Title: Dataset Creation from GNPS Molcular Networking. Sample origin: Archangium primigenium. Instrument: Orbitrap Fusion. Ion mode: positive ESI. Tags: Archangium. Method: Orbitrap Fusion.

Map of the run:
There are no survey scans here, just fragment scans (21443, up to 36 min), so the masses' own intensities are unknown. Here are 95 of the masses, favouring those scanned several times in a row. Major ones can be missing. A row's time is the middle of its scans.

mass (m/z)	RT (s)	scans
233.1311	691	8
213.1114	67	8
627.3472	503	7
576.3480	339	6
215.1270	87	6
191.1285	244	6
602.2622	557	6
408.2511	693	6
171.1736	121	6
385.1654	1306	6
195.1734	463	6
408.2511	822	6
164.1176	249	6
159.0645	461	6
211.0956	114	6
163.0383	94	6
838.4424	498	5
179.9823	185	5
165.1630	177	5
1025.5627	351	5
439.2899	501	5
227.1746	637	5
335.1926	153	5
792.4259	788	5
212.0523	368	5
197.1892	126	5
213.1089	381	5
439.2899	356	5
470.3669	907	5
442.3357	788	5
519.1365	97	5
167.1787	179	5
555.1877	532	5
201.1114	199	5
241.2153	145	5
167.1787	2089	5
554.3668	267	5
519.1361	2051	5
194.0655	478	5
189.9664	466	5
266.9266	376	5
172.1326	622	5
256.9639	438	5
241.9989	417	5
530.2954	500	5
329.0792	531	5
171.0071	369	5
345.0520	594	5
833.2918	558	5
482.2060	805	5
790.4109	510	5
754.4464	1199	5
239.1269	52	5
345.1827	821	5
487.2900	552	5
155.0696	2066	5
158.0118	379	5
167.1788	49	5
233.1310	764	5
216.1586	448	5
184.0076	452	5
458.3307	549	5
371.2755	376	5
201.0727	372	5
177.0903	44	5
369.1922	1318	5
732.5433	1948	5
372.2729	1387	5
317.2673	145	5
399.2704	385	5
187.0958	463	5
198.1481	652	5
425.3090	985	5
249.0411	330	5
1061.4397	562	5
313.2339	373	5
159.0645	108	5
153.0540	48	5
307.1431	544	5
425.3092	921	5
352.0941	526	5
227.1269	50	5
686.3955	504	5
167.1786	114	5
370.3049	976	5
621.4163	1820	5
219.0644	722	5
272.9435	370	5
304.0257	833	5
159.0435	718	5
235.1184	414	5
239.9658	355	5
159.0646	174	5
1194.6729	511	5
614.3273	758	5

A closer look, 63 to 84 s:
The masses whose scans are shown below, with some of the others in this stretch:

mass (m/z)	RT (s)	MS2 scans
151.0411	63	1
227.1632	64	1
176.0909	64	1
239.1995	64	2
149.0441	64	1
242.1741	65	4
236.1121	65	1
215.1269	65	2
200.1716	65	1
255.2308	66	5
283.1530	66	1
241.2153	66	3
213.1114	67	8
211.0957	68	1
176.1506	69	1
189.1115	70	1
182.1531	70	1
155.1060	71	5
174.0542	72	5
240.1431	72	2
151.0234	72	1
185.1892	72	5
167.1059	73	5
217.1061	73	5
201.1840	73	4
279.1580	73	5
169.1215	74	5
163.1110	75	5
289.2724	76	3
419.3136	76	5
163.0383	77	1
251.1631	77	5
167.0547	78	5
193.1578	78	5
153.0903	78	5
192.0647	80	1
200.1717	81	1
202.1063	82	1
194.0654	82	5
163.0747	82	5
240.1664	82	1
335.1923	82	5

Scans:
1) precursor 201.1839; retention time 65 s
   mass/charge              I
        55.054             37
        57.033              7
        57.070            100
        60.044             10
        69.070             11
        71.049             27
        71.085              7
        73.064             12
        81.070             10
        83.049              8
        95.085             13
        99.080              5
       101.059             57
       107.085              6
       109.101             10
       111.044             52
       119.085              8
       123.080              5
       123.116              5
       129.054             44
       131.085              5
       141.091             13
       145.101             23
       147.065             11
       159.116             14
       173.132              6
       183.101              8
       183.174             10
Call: C12H25O2+; most likely C12H24O2 as [M+H]+. No structure assigned.
Assigned peaks: 55.054 C4H7+ loss of C8H18O2 | 57.033 C3H5O+ loss of C9H20O | 57.070 C4H9+ loss of C8H16O2 | 69.070 C5H9+ loss of C7H16O2 | 71.049 C4H7O+ loss of C8H18O | 71.085 C5H11+ loss of C7H14O2 | 73.064 C4H9O+ loss of C8H16O | 81.070 C6H9+ | 83.049 C5H7O+ | 95.085 C7H11+ | 99.080 C6H11O+ loss of C6H14O | 101.059 C5H9O2+ loss of C7H16 | 107.085 C8H11+ | 109.101 C8H13+ | 123.116 C9H15+ | 183.174 C12H23O+ loss of H2O

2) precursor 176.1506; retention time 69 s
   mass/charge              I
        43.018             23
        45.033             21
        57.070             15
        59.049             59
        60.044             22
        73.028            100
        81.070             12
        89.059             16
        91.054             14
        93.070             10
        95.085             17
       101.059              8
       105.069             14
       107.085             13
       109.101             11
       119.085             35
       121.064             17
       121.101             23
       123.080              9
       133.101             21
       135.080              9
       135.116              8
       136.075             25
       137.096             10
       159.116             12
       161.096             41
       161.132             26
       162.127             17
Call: No annotation.

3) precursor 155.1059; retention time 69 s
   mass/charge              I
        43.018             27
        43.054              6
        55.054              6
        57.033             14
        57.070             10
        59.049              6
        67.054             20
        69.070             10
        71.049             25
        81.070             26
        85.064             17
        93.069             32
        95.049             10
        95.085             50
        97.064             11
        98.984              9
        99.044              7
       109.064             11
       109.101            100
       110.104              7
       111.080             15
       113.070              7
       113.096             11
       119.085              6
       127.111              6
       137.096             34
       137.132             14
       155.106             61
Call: Composition C9H15O2+; not identified further.
Assigned peaks: 43.018 C2H3O+ loss of C7H12O | 43.054 C3H7+ loss of C6H8O2 | 55.054 C4H7+ loss of C5H8O2 | 57.033 C3H5O+ loss of C6H10O | 57.070 C4H9+ loss of C5H6O2 | 59.049 C3H7O+ loss of C6H8O | 67.054 C5H7+ loss of C4H8O2 | 69.070 C5H9+ loss of C4H6O2 | 71.049 C4H7O+ loss of C5H8O | 81.070 C6H9+ loss of C3H6O2 | 85.064 C5H9O+ loss of C4H6O | 93.069 C7H9+ loss of C2H6O2 | 95.049 C6H7O+ loss of C3H8O | 95.085 C7H11+ loss of C2H4O2 | 97.064 C6H9O+ loss of C3H6O | 99.044 C5H7O2+ loss of C4H8 | 109.064 C7H9O+ loss of C2H6O | 109.101 C8H13+ loss of CH2O2 | 111.080 C7H11O+ loss of C2H4O | 113.096 C7H13O+ loss of C2H2O | 119.085 C9H11+ loss of 2 H2O | 127.111 C8H15O+ loss of CO | 137.096 C9H13O+ loss of H2O | 155.106 precursor

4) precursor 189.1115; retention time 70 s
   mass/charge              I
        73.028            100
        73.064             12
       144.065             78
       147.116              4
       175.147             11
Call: C9H17O4+; most likely C9H16O4 as [M+H]+. No structure assigned.
Assigned peaks: 73.028 C3H5O2+ loss of C6H12O2 | 73.064 C4H9O+ loss of C5H8O3

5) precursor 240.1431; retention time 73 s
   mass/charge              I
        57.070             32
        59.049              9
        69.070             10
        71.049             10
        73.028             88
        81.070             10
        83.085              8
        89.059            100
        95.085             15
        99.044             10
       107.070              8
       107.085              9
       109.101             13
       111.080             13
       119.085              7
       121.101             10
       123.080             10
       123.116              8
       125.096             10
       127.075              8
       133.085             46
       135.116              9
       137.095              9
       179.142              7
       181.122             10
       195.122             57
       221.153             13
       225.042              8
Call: Composition C9H22NO6+; not identified further.
Assigned peaks: 57.070 C4H9+ loss of C5H13NO6 | 59.049 C3H7O+ loss of C6H15NO5 | 69.070 C5H9+ | 71.049 C4H7O+ | 73.028 C3H5O2+ | 81.070 C6H9+ | 83.085 C6H11+ | 89.059 C4H9O2+ loss of C5H13NO4 | 95.085 C7H11+ | 99.044 C5H7O2+ | 107.070 C4H11O3+ loss of C5H11NO3 | 107.085 C8H11+ | 109.101 C8H13+ | 111.080 C7H11O+ | 123.080 C8H11O+ | 125.096 C8H13O+ | 127.075 C7H11O2+ | 133.085 C6H13O3+ loss of C3H9NO3 | 195.122 C8H19O5+ loss of CH3NO

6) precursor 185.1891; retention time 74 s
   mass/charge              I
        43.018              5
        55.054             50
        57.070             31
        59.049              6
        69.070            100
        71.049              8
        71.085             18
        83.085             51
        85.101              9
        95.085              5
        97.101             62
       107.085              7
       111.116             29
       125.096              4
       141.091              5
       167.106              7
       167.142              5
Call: C12H25O+; most likely C12H24O as [M+H]+. No structure assigned.
Assigned peaks: 43.018 C2H3O+ loss of C10H22 | 55.054 C4H7+ loss of C8H18O | 57.070 C4H9+ loss of C8H16O | 59.049 C3H7O+ loss of C9H18 | 69.070 C5H9+ loss of C7H16O | 71.049 C4H7O+ loss of C8H18 | 71.085 C5H11+ loss of C7H14O | 83.085 C6H11+ loss of C6H14O | 85.101 C6H13+ loss of C6H12O | 95.085 C7H11+ | 97.101 C7H13+ loss of C5H12O | 111.116 C8H15+ loss of C4H10O

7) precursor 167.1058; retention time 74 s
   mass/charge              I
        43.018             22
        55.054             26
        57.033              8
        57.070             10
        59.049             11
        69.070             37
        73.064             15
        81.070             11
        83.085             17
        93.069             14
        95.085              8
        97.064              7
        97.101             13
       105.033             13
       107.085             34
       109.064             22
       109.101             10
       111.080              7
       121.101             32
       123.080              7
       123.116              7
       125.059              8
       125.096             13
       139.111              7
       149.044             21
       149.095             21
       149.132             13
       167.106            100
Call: Composition C10H15O2+; not identified further.
Assigned peaks: 43.018 C2H3O+ loss of C8H12O | 55.054 C4H7+ loss of C6H8O2 | 57.033 C3H5O+ loss of C7H10O | 57.070 C4H9+ loss of C6H6O2 | 59.049 C3H7O+ loss of C7H8O | 69.070 C5H9+ loss of C5H6O2 | 73.064 C4H9O+ loss of C6H6O | 81.070 C6H9+ loss of C4H6O2 | 83.085 C6H11+ loss of C4H4O2 | 93.069 C7H9+ loss of C3H6O2 | 95.085 C7H11+ loss of C3H4O2 | 97.064 C6H9O+ loss of C4H6O | 97.101 C7H13+ loss of C3H2O2 | 105.033 C7H5O+ | 107.085 C8H11+ loss of C2H4O2 | 109.064 C7H9O+ loss of C3H6O | 109.101 C8H13+ loss of C2H2O2 | 111.080 C7H11O+ loss of C3H4O | 121.101 C9H13+ loss of CH2O2 | 123.080 C8H11O+ loss of C2H4O | 123.116 C9H15+ loss of CO2 | 125.059 C7H9O2+ loss of C3H6 | 125.096 C8H13O+ loss of C2H2O | 139.111 C9H15O+ loss of CO | 149.095 C10H13O+ loss of H2O | 167.106 precursor

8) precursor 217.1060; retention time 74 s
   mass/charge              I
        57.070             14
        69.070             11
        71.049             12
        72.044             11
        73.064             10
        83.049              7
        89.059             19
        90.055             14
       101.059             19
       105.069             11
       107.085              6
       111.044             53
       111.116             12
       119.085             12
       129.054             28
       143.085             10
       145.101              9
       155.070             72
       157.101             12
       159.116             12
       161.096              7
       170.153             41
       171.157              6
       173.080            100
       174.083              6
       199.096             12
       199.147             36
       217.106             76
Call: Ion formula probably C10H17O5+.
Chance of each structure for C10H16O5 [M+H]+: Lactone G (AA-DEG), O=C1CCCCC(=O)OCCOCCO1, p=0.18 | something else, p=0.82
Assigned peaks: 57.070 C4H9+ loss of C6H8O5 | 69.070 C5H9+ loss of C5H8O5 | 71.049 C4H7O+ loss of C6H10O4 | 73.064 C4H9O+ loss of C6H8O4 | 83.049 C5H7O+ loss of C5H10O4 | 89.059 C4H9O2+ loss of C6H8O3 | 101.059 C5H9O2+ loss of C5H8O3 | 105.069 C8H9+ | 107.085 C8H11+ loss of C2H6O5 | 111.044 C6H7O2+ loss of C4H10O3 | 111.116 C8H15+ loss of C2H2O5 | 119.085 C9H11+ | 129.054 C6H9O3+ loss of C4H8O2 | 155.070 C8H11O3+ loss of C2H6O2 | 173.080 C8H13O4+ loss of C2H4O | 199.096 C10H15O4+ loss of H2O | 217.106 precursor

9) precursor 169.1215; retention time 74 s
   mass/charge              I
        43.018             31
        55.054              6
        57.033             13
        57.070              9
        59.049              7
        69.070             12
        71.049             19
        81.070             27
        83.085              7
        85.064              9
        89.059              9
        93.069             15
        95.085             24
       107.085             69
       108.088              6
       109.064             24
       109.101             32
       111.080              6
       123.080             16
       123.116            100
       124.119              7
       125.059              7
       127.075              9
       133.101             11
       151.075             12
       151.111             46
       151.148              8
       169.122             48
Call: C10H17O2+; most likely C10H16O2 as [M+H]+. No structure assigned.
Chance of each structure for C10H16O2 [M+H]+: diosphenol, CC1=C(O)C(=O)C(C(C)C)CC1, p=0.05 | Geranic acid, CC(C)=CCCC(C)=CC(=O)O, p=0.05 | Massoia lactone, CCCCCC1CC=CC(=O)O1, p=0.04 | something else, p=0.86
Assigned peaks: 43.018 C2H3O+ loss of C8H14O | 55.054 C4H7+ loss of C6H10O2 | 57.033 C3H5O+ loss of C7H12O | 57.070 C4H9+ loss of C6H8O2 | 59.049 C3H7O+ loss of C7H10O | 69.070 C5H9+ loss of C5H8O2 | 71.049 C4H7O+ loss of C6H10O | 81.070 C6H9+ loss of C4H8O2 | 83.085 C6H11+ loss of C4H6O2 | 85.064 C5H9O+ loss of C5H8O | 93.069 C7H9+ loss of C3H8O2 | 95.085 C7H11+ loss of C3H6O2 | 107.085 C8H11+ loss of C2H6O2 | 109.064 C7H9O+ loss of C3H8O | 109.101 C8H13+ loss of C2H4O2 | 111.080 C7H11O+ loss of C3H6O | 123.080 C8H11O+ loss of C2H6O | 123.116 C9H15+ loss of CH2O2 | 125.059 C7H9O2+ loss of C3H8 | 127.075 C7H11O2+ loss of C3H6 | 133.101 C10H13+ loss of 2 H2O | 151.111 C10H15O+ loss of H2O | 169.122 precursor

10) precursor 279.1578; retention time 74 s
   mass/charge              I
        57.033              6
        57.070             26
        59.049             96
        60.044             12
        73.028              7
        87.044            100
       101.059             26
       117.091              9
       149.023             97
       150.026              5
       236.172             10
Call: C16H23O4+; most likely C16H22O4 as [M+H]+. No structure assigned.
Assigned peaks: 57.033 C3H5O+ | 57.070 C4H9+ | 59.049 C3H7O+ | 73.028 C3H5O2+ | 87.044 C4H7O2+ loss of C12H16O2 | 101.059 C5H9O2+ loss of C11H14O2 | 117.091 C6H13O2+ loss of C10H10O2 | 149.023 C8H5O3+ loss of C8H18O

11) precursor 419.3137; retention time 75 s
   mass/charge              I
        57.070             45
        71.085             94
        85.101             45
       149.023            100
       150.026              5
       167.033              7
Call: Precursor ion composition C26H43O4+; no structure assigned.
Assigned peaks: 57.070 C4H9+ | 71.085 C5H11+ | 85.101 C6H13+ | 149.023 C8H5O3+ | 167.033 C8H7O4+

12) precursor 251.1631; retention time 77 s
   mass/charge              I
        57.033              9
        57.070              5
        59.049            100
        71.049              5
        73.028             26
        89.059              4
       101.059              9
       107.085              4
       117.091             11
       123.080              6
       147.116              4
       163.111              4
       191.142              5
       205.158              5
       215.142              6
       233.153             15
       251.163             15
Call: Composition C15H23O3+; not identified further.
Assigned peaks: 57.033 C3H5O+ loss of C12H18O2 | 57.070 C4H9+ loss of C11H14O3 | 59.049 C3H7O+ loss of C12H16O2 | 71.049 C4H7O+ loss of C11H16O2 | 73.028 C3H5O2+ loss of C12H18O | 101.059 C5H9O2+ loss of C10H14O | 107.085 C8H11+ loss of C7H12O3 | 117.091 C6H13O2+ loss of C9H10O | 123.080 C8H11O+ loss of C7H12O2 | 147.116 C11H15+ loss of C4H8O3 | 163.111 C11H15O+ loss of C4H8O2 | 191.142 C13H19O+ loss of C2H4O2 | 205.158 C14H21O+ loss of CH2O2 | 215.142 C15H19O+ loss of 2 H2O | 233.153 C15H21O2+ loss of H2O | 251.163 precursor

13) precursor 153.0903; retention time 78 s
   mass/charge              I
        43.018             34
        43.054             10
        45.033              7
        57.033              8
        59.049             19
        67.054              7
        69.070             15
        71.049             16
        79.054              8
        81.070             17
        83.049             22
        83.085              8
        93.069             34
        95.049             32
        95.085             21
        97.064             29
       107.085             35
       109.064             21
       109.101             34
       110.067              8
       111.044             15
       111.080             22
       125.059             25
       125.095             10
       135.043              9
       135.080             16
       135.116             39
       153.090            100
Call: C9H13O2+; most likely C9H12O2 as [M+H]+. No structure assigned.
Assigned peaks: 43.018 C2H3O+ loss of C7H10O | 43.054 C3H7+ loss of C6H6O2 | 45.033 C2H5O+ loss of C7H8O | 57.033 C3H5O+ loss of C6H8O | 59.049 C3H7O+ loss of C6H6O | 67.054 C5H7+ loss of C4H6O2 | 69.070 C5H9+ loss of C4H4O2 | 71.049 C4H7O+ loss of C5H6O | 79.054 C6H7+ loss of C3H6O2 | 81.070 C6H9+ loss of C3H4O2 | 83.049 C5H7O+ loss of C4H6O | 83.085 C6H11+ loss of C3H2O2 | 93.069 C7H9+ loss of C2H4O2 | 95.049 C6H7O+ loss of C3H6O | 95.085 C7H11+ loss of C2H2O2 | 97.064 C6H9O+ loss of C3H4O | 107.085 C8H11+ loss of CH2O2 | 109.064 C7H9O+ loss of C2H4O | 109.101 C8H13+ loss of CO2 | 111.044 C6H7O2+ loss of C3H6 | 111.080 C7H11O+ loss of C2H2O | 125.059 C7H9O2+ loss of C2H4 | 125.095 C8H13O+ loss of CO | 135.080 C9H11O+ loss of H2O | 153.090 precursor

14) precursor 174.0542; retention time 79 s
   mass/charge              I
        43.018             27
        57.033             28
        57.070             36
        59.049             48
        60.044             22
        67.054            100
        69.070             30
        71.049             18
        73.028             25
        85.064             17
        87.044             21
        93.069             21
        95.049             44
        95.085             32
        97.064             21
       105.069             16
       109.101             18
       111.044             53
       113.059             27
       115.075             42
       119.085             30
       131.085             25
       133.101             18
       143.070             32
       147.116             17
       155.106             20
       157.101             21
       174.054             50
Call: Ion formula probably C10H8NO2+.

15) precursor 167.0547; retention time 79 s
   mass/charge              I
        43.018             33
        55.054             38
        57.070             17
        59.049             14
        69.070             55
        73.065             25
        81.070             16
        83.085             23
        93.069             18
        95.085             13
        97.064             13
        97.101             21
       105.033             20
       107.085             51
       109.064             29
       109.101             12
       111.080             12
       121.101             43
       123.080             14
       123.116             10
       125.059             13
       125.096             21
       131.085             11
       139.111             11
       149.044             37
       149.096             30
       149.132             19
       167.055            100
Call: Neutral losses: H2O to 149.044. Small ions: 149.044 C5H9O5+, 97.064 C6H9O+, 59.049 C3H7O+, 43.018 C2H3O+.

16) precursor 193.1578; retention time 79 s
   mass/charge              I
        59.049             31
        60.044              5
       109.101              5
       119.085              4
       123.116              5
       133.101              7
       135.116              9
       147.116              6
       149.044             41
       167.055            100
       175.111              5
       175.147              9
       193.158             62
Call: C13H21O+; most likely C13H20O as [M+H]+. No structure assigned. Much of the strong signal is not assigned to this ion.

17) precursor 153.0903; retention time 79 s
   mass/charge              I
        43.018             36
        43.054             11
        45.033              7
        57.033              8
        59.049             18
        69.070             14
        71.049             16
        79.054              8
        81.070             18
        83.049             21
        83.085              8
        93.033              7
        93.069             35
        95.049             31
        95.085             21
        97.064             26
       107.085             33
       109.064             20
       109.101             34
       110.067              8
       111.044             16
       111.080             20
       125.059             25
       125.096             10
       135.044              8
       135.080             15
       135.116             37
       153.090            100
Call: C9H13O2+; most likely C9H12O2 as [M+H]+. No structure assigned.
Assigned peaks: 43.018 C2H3O+ loss of C7H10O | 43.054 C3H7+ loss of C6H6O2 | 45.033 C2H5O+ loss of C7H8O | 57.033 C3H5O+ loss of C6H8O | 59.049 C3H7O+ loss of C6H6O | 69.070 C5H9+ loss of C4H4O2 | 71.049 C4H7O+ loss of C5H6O | 79.054 C6H7+ loss of C3H6O2 | 81.070 C6H9+ loss of C3H4O2 | 83.049 C5H7O+ loss of C4H6O | 83.085 C6H11+ loss of C3H2O2 | 93.033 C6H5O+ loss of C3H8O | 93.069 C7H9+ loss of C2H4O2 | 95.049 C6H7O+ loss of C3H6O | 95.085 C7H11+ loss of C2H2O2 | 97.064 C6H9O+ loss of C3H4O | 107.085 C8H11+ loss of CH2O2 | 109.064 C7H9O+ loss of C2H4O | 109.101 C8H13+ loss of CO2 | 111.044 C6H7O2+ loss of C3H6 | 111.080 C7H11O+ loss of C2H2O | 125.059 C7H9O2+ loss of C2H4 | 125.096 C8H13O+ loss of CO | 135.080 C9H11O+ loss of H2O | 153.090 precursor

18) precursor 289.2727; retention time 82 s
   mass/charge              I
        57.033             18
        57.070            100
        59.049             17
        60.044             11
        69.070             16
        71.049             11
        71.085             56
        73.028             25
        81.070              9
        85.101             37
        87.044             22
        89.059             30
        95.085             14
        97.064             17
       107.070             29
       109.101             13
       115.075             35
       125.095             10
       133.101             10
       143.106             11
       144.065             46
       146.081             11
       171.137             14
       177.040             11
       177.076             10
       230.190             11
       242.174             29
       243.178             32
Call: C17H37O3+; most likely C17H36O3 as [M+H]+. No structure assigned. This scan alone may not settle the call.
Assigned peaks: 57.033 C3H5O+ | 57.070 C4H9+ | 59.049 C3H7O+ | 69.070 C5H9+ | 71.049 C4H7O+ | 71.085 C5H11+ | 73.028 C3H5O2+ | 81.070 C6H9+ | 85.101 C6H13+ | 87.044 C4H7O2+ | 95.085 C7H11+ | 97.064 C6H9O+ | 107.070 C4H11O3+ loss of C13H26 | 109.101 C8H13+ | 115.075 C6H11O2+ | 125.095 C8H13O+ | 143.106 C8H15O2+

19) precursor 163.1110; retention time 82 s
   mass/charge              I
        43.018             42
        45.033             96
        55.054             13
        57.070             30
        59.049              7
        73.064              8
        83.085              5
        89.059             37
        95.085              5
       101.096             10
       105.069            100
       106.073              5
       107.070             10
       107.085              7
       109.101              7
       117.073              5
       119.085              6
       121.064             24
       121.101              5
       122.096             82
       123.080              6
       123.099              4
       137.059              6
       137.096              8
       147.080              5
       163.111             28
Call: Composition C11H15O+; not identified further.
Assigned peaks: 43.018 C2H3O+ loss of C9H12 | 45.033 C2H5O+ loss of C9H10 | 55.054 C4H7+ loss of C7H8O | 57.070 C4H9+ loss of C7H6O | 59.049 C3H7O+ loss of C8H8 | 73.064 C4H9O+ loss of C7H6 | 83.085 C6H11+ loss of C5H4O | 95.085 C7H11+ loss of C4H4O | 105.069 C8H9+ loss of C3H6O | 107.085 C8H11+ loss of C3H4O | 109.101 C8H13+ loss of C3H2O | 119.085 C9H11+ loss of C2H4O | 121.064 C8H9O+ loss of C3H6 | 121.101 C9H13+ loss of C2H2O | 123.080 C8H11O+ loss of C3H4 | 137.096 C9H13O+ loss of C2H2 | 147.080 C10H11O+ loss of CH4 | 163.111 precursor

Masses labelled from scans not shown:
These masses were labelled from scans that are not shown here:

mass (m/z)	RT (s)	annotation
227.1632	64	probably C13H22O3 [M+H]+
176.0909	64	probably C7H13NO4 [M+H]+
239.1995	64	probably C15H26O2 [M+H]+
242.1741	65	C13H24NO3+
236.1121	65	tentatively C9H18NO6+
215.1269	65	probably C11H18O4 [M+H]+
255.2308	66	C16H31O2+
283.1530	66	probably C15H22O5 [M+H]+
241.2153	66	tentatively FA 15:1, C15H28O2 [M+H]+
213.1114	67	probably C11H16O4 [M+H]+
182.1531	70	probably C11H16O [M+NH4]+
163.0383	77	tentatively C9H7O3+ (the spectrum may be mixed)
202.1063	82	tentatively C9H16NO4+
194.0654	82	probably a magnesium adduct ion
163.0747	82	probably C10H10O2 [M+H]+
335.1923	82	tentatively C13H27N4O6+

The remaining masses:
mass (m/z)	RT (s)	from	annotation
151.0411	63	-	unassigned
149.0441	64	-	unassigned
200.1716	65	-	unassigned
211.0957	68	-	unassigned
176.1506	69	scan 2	unassigned
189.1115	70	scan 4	probably C9H16O4 [M+H]+
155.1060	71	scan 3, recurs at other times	C9H15O2+ (perhaps background, or a peak's tail)
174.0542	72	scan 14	tentatively C10H8NO2+
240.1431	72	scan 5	C9H22NO6+
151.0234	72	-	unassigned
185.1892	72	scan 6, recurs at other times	probably C12H24O [M+H]+ (perhaps background, or a peak's tail)
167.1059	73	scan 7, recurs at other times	C10H15O2+ (perhaps background, or a peak's tail)
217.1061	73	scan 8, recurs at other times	tentatively C10H17O5+ (perhaps background, or a peak's tail)
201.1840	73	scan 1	probably C12H24O2 [M+H]+
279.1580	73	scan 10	probably C16H22O4 [M+H]+
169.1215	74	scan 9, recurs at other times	probably C10H16O2 [M+H]+ (perhaps background, or a peak's tail)
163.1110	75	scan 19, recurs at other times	C11H15O+ (perhaps background, or a peak's tail)
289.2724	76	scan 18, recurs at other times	probably C17H36O3 [M+H]+ (perhaps background, or a peak's tail)
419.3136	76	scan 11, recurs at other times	C26H43O4+ (perhaps background, or a peak's tail)
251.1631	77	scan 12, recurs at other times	C15H23O3+ (perhaps background, or a peak's tail)
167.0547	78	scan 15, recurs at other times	unassigned (perhaps background, or a peak's tail)
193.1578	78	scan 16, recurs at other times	probably C13H20O [M+H]+ (the spectrum may be mixed) (perhaps background, or a peak's tail)
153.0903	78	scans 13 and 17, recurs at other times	probably C9H12O2 [M+H]+ (perhaps background, or a peak's tail)
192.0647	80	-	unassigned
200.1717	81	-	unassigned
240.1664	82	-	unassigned